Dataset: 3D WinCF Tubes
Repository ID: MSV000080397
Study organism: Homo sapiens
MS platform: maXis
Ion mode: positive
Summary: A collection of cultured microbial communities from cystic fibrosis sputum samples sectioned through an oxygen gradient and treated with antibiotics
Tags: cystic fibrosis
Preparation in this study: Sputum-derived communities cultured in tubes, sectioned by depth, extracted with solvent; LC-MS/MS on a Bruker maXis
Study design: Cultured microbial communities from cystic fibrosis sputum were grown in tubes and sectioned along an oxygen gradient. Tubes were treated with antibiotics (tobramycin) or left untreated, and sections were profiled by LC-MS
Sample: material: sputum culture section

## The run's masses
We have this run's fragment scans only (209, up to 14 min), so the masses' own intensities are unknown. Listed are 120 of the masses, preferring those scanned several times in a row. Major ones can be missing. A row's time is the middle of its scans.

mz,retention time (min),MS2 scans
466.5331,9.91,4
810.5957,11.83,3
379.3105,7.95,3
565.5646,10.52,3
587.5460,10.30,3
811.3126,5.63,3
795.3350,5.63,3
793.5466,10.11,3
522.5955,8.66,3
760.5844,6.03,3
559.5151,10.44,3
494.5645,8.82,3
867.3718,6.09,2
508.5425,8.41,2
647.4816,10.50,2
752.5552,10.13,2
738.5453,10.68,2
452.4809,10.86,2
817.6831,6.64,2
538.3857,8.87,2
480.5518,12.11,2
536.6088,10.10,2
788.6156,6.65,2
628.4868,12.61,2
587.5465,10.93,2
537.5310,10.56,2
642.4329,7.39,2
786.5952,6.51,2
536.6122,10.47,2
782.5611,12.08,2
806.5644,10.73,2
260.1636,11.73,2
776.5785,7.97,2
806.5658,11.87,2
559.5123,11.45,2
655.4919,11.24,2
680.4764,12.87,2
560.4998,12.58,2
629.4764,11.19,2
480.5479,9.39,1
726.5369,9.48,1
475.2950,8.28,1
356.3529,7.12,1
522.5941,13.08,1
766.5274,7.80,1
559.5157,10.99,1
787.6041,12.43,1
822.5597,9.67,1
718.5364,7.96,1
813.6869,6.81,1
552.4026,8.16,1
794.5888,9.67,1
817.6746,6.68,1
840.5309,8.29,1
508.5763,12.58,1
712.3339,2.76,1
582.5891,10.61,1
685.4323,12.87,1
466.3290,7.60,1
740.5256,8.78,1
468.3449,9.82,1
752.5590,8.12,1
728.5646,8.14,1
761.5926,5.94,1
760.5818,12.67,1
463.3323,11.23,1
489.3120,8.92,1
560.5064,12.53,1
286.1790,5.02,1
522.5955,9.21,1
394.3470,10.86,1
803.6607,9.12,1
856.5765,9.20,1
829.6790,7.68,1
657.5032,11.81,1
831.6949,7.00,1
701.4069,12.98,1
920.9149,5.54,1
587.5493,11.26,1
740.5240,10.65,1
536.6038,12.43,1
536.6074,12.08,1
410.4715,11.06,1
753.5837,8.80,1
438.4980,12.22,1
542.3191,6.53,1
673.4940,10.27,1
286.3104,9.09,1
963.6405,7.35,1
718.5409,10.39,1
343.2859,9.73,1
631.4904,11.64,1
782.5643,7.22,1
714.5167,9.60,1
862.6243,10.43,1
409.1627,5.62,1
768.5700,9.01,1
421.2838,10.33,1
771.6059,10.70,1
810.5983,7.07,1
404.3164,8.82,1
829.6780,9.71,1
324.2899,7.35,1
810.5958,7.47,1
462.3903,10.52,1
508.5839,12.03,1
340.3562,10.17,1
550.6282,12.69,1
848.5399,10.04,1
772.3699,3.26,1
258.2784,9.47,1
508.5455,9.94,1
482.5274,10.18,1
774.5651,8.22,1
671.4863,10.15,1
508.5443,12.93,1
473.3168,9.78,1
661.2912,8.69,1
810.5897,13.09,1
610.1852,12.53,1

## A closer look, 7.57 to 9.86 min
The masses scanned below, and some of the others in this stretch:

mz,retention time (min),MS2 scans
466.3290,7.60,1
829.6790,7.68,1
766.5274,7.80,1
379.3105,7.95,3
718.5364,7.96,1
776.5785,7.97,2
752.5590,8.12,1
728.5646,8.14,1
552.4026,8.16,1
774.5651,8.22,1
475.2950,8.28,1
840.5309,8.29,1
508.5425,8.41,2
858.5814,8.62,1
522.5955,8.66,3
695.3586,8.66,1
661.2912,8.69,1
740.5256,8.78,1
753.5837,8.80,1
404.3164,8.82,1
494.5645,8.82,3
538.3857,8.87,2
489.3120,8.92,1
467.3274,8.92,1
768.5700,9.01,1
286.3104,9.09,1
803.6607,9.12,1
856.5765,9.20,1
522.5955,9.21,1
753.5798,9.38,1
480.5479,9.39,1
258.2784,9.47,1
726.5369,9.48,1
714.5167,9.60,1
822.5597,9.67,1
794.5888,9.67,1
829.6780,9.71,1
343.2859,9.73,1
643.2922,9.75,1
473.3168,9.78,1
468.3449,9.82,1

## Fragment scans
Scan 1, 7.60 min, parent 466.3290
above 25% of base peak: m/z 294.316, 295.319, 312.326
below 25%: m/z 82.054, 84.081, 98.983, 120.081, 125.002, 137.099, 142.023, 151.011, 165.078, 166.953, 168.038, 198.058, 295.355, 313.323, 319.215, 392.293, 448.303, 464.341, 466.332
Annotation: A weak lead: LPE O-18:1, C23H48NO6P, [M+H]+. Confidence 0.58.
Peak formulas, by exact mass:
466.332 precursor
392.293 C20H43NO4P+ (loss of C3H6O2)
312.326 C20H42NO+
294.316 C20H40N+
120.081 C8H10N+
98.983 H4O4P+
84.081 C5H10N+

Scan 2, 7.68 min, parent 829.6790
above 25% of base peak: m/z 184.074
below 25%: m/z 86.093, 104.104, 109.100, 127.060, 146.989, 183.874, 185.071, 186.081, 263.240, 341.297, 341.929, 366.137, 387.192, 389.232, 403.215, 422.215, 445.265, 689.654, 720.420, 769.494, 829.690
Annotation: Best ion formula, uncertain: C47H94N2O7P+. Confidence 0.75.
Peak formulas, by exact mass:
109.100 C8H13+

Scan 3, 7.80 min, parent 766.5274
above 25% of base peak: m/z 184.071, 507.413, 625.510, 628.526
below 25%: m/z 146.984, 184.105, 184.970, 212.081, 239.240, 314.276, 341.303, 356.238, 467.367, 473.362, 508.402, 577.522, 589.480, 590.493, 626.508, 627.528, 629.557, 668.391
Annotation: Neutral losses: C2H8NO4P to 625.510, C6H8O6 to 590.493.

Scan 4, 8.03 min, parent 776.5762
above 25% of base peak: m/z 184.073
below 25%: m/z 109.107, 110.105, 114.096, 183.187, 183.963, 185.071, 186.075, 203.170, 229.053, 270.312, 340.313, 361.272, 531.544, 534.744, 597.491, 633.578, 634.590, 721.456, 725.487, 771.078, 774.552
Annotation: Probably PC 34:1;O, C42H82NO9P, as [M+H]+. Confidence 0.72.
Peak formulas, by exact mass:
633.578 C41H77O4+
597.491 C39H65O4+
531.544 C37H71O+
361.272 C23H37O3+
183.963 C2H3NO7P+

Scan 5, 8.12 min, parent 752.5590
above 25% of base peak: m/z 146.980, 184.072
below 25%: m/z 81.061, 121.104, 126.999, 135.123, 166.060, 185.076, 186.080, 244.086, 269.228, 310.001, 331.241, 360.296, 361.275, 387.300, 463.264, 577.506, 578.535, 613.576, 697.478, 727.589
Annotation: Best ion formula, uncertain: C43H79NO7P+. Confidence 0.75. Class: Glycerophospholipids.
Peak formulas, by exact mass:
269.228 C20H29+

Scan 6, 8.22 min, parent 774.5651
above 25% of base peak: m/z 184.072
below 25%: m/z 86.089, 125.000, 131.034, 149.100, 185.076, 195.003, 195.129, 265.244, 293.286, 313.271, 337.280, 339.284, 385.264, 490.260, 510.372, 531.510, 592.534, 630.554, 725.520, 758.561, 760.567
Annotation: Likely formula C42H80NO9P ([M+H]+, ion C42H81NO9P+). Confidence 0.82. Class: Glycerophospholipids.
Peak formulas, by exact mass:
630.554 C37H77NO4P+
531.510 C36H67O2+
510.372 C29H53NO4P+
313.271 C19H37O3+
195.003 C5H8O6P+
131.034 C5H7O4+
125.000 C2H6O4P+

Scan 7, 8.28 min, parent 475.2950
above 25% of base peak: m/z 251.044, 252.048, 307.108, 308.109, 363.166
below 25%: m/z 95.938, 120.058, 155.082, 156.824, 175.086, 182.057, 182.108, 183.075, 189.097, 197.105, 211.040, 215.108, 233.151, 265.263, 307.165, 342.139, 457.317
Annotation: Best ion formula, uncertain: C28H44O4P+. This scan alone may not settle the call. Some main peaks are unassigned, so the spectrum may be mixed.

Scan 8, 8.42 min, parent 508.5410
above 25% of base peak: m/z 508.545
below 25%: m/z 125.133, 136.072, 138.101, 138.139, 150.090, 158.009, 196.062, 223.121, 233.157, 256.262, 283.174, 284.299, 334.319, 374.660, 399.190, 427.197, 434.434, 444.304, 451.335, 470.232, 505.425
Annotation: Best ion formula, uncertain: C34H70NO+. This scan alone may not settle the call.

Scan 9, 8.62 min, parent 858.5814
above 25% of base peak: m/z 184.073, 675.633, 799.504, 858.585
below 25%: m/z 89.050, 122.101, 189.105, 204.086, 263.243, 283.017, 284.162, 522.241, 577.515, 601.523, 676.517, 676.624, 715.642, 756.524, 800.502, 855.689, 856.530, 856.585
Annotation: Best ion formula, uncertain: C46H85NO11P+. This scan alone may not settle the call. Confidence 0.73.
Peak formulas, by exact mass:
858.585 precursor
800.502 C42H75NO11P+ (loss of C4H10)
799.504 C43H76O11P+ (loss of C3H9N)
676.624 C43H82NO4+
577.515 C37H69O4+
522.241 C23H41NO10P+
204.086 C8H14NO5+

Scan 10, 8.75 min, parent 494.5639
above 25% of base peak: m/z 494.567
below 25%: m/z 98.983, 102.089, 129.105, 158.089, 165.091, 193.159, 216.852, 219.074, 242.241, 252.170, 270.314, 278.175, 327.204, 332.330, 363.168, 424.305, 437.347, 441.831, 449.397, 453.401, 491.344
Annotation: Best ion formula, uncertain: C34H72N+. This scan alone may not settle the call. Some main peaks are unassigned, so the spectrum may be mixed.

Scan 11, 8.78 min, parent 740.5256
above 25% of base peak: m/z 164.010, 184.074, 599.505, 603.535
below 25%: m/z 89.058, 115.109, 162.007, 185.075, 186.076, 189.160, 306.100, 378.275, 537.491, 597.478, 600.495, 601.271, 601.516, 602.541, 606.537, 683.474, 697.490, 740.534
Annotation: Best ion formula, uncertain: C41H75NO8P+. Confidence 0.75. Class: Glycerophospholipids.
Peak formulas, by exact mass:
603.535 C39H71O4+
601.516 C39H69O4+
600.495 C38H66NO4+
599.505 C39H67O4+
164.010 C4H7NO4P+

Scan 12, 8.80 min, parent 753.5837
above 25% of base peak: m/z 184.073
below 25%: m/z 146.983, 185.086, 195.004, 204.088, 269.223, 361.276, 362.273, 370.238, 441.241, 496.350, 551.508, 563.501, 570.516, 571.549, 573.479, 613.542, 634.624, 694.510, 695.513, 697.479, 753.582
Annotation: Best ion formula, uncertain: C43H82N2O6P+. This scan alone may not settle the call. Confidence 0.65.
Peak formulas, by exact mass:
753.582 precursor
695.513 C39H72N2O6P+ (loss of C4H10)
694.510 C40H73NO6P+ (loss of C3H9N)
441.241 C23H38O6P+
370.238 C23H32NO3+
146.983 C4H4O4P+

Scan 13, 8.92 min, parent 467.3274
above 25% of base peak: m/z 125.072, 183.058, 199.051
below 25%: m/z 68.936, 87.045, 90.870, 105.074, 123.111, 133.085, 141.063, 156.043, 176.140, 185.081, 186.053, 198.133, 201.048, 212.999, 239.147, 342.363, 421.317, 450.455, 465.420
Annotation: By mass alone: 125.072 C6H9N2O+, 87.045 C4H7O2+.

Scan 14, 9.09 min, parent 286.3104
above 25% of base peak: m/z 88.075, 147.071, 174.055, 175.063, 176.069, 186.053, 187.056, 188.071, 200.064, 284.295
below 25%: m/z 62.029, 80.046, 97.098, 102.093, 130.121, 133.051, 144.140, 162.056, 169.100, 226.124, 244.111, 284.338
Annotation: Best ion formula, uncertain: C18H40NO+. Some main peaks are unassigned, so the spectrum may be mixed.

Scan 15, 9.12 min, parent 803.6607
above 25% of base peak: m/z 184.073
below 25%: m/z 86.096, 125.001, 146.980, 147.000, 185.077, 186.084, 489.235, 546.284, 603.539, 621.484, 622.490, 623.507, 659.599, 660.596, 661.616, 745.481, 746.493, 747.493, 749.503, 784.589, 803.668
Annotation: Likely formula C45H91N2O7P ([M+H]+, ion C45H92N2O7P+). Confidence 0.79. Class: Glycerophospholipids.
Peak formulas, by exact mass:
803.668 precursor
621.484 C34H70O7P+

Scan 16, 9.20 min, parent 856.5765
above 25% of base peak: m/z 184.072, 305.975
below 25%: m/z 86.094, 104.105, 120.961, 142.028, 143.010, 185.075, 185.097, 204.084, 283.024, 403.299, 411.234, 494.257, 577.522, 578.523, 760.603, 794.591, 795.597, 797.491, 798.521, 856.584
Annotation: Best ion formula, uncertain: C50H83NO8P+. This scan alone may not settle the call. Confidence 0.65.
Peak formulas, by exact mass:
856.584 precursor
143.010 C2H8O5P+

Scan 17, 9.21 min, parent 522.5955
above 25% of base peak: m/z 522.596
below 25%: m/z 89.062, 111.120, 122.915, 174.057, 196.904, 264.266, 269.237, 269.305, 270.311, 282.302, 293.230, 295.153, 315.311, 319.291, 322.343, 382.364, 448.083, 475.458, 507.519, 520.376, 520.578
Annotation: Best ion formula, uncertain: C36H76N+.

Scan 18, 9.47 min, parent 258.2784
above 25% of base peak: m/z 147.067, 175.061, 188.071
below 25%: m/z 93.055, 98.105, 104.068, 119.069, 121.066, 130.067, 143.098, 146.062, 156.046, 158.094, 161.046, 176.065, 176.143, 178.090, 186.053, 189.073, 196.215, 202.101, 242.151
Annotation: Unassigned.

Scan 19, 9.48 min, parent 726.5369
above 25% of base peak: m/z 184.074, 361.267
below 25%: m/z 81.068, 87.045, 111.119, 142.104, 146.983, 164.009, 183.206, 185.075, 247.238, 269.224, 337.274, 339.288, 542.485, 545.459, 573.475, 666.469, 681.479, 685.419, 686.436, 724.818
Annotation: Best ion formula, uncertain: C41H77NO7P+. This scan alone may not settle the call. Confidence 0.54.
Peak formulas, by exact mass:
681.479 C39H70O7P+ (loss of C2H7N)
339.288 C21H39O3+
337.274 C21H37O3+
269.224 C20H29+
164.009 C4H7NO4P+
146.983 C4H4O4P+
81.068 C6H9+

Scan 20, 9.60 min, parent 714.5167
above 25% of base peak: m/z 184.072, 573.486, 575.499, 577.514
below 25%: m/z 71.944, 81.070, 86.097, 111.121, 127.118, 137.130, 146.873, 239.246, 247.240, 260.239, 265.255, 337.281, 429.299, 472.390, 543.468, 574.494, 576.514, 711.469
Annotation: By mass alone: 86.097 C5H12N+, 81.070 C6H9+.

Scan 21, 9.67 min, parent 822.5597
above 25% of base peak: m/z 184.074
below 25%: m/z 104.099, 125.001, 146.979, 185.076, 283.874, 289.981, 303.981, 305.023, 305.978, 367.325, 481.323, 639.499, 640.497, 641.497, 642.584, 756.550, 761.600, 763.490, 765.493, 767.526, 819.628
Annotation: Best ion formula, uncertain: C46H81NO9P+. Confidence 0.63.
Peak formulas, by exact mass:
763.490 C43H72O9P+ (loss of C3H9N)
756.550 C42H79NO8P+ (loss of C4H2O)
125.001 C2H6O4P+

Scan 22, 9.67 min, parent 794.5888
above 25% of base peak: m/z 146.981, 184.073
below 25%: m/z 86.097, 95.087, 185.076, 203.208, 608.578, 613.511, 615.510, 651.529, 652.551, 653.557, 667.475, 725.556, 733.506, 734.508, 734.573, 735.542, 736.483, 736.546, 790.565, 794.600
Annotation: Best ion formula, uncertain: C42H85NO10P+. Confidence 0.60. Class: Glycerophospholipids.
Peak formulas, by exact mass:
736.546 C39H79NO9P+ (loss of C3H6O)
652.551 C39H74NO6+
651.529 C36H76O7P+
615.510 C36H72O5P+

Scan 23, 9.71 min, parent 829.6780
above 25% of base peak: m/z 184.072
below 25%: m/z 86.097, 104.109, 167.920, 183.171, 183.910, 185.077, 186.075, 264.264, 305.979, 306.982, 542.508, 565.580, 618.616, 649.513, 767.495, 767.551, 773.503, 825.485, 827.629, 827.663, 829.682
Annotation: Best ion formula, uncertain: C47H94N2O7P+. Confidence 0.83. Class: Glycerophospholipids.

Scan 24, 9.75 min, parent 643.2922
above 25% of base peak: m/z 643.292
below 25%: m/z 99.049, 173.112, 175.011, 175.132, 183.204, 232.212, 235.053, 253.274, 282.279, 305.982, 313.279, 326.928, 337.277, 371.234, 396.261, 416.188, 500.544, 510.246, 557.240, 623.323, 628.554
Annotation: The ion is C33H50NaO7P2+. Another ion of the same compound would help confirm this.

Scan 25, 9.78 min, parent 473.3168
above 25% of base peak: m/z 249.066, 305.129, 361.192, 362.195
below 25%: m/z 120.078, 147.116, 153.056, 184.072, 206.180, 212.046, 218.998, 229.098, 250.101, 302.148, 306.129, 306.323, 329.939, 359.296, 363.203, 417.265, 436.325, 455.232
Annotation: Likely formula C29H45O3P ([M+H]+, ion C29H46O3P+). Confidence 0.86. Class: Benzene and substituted derivatives. This scan alone may not settle the call.
Possible structures for C29H45O3P [M+H]+ (probability):
bis(2,4-ditert-butylphenyl) methyl phosphite, COP(Oc1ccc(C(C)(C)C)cc1C(C)(C)C)Oc1ccc(C(C)(C)C)cc1C(C)(C)C, p=0.24
CC(C)(C)c1ccc(OP(C)(=O)Oc2ccc(C(C)(C)C)cc2C(C)(C)C)c(C(C)(C)C)c1, p=0.07
Cc1cc(C(C)(C)C)c(OP(O)Oc2ccc(C(C)(C)C)cc2C(C)(C)C)c(C(C)(C)C)c1, p=0.03
other, p=0.66
Peak formulas, by exact mass:
361.192 C21H30O3P+
305.129 C17H22O3P+
249.066 C13H14O3P+
147.116 C11H15+

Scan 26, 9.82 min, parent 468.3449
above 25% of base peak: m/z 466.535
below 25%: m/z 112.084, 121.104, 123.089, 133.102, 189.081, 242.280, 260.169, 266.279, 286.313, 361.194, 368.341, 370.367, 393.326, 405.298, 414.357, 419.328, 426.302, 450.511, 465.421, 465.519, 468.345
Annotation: The ion is C28H47NNaO3+. Another ion of the same compound would help confirm this. Some main peaks are unassigned, so the spectrum may be mixed.

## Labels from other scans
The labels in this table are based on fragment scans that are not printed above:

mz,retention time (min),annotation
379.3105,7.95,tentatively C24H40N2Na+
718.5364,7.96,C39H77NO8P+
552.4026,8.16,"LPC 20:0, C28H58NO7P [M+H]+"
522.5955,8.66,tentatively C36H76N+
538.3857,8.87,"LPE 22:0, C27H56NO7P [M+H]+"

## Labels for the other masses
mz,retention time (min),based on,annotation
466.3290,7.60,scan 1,"tentatively LPE O-18:1, C23H48NO6P [M+H]+"
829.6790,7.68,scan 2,tentatively C47H94N2O7P+
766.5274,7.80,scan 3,not assigned
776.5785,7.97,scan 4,"likely PC 34:1;O, C42H82NO9P [M+H]+"
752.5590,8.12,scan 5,tentatively C43H79NO7P+
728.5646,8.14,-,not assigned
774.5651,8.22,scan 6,probably C42H80NO9P [M+H]+
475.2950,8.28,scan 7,tentatively C28H44O4P+ (the spectrum may be mixed)
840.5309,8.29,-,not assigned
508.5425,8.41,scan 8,tentatively C34H70NO+
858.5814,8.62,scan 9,tentatively C46H85NO11P+
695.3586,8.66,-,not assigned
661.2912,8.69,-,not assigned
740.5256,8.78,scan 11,tentatively C41H75NO8P+
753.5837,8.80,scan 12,tentatively C43H82N2O6P+
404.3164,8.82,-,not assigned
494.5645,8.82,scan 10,tentatively C34H72N+ (the spectrum may be mixed)
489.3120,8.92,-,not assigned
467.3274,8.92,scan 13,not assigned
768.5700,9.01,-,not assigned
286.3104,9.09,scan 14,tentatively C18H40NO+ (the spectrum may be mixed)
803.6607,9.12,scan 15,probably C45H91N2O7P [M+H]+
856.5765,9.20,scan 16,tentatively C50H83NO8P+
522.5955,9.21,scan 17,tentatively C36H76N+
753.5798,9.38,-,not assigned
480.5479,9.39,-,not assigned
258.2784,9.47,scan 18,not assigned
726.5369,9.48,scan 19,tentatively C41H77NO7P+
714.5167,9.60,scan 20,not assigned
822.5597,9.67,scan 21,tentatively C46H81NO9P+
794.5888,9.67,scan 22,tentatively C42H85NO10P+
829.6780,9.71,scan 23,tentatively C47H94N2O7P+
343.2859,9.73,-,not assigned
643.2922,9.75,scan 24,probably C33H50NaO7P2+
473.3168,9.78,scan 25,probably C29H45O3P [M+H]+
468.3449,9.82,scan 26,probably C28H47NNaO3+ (the spectrum may be mixed)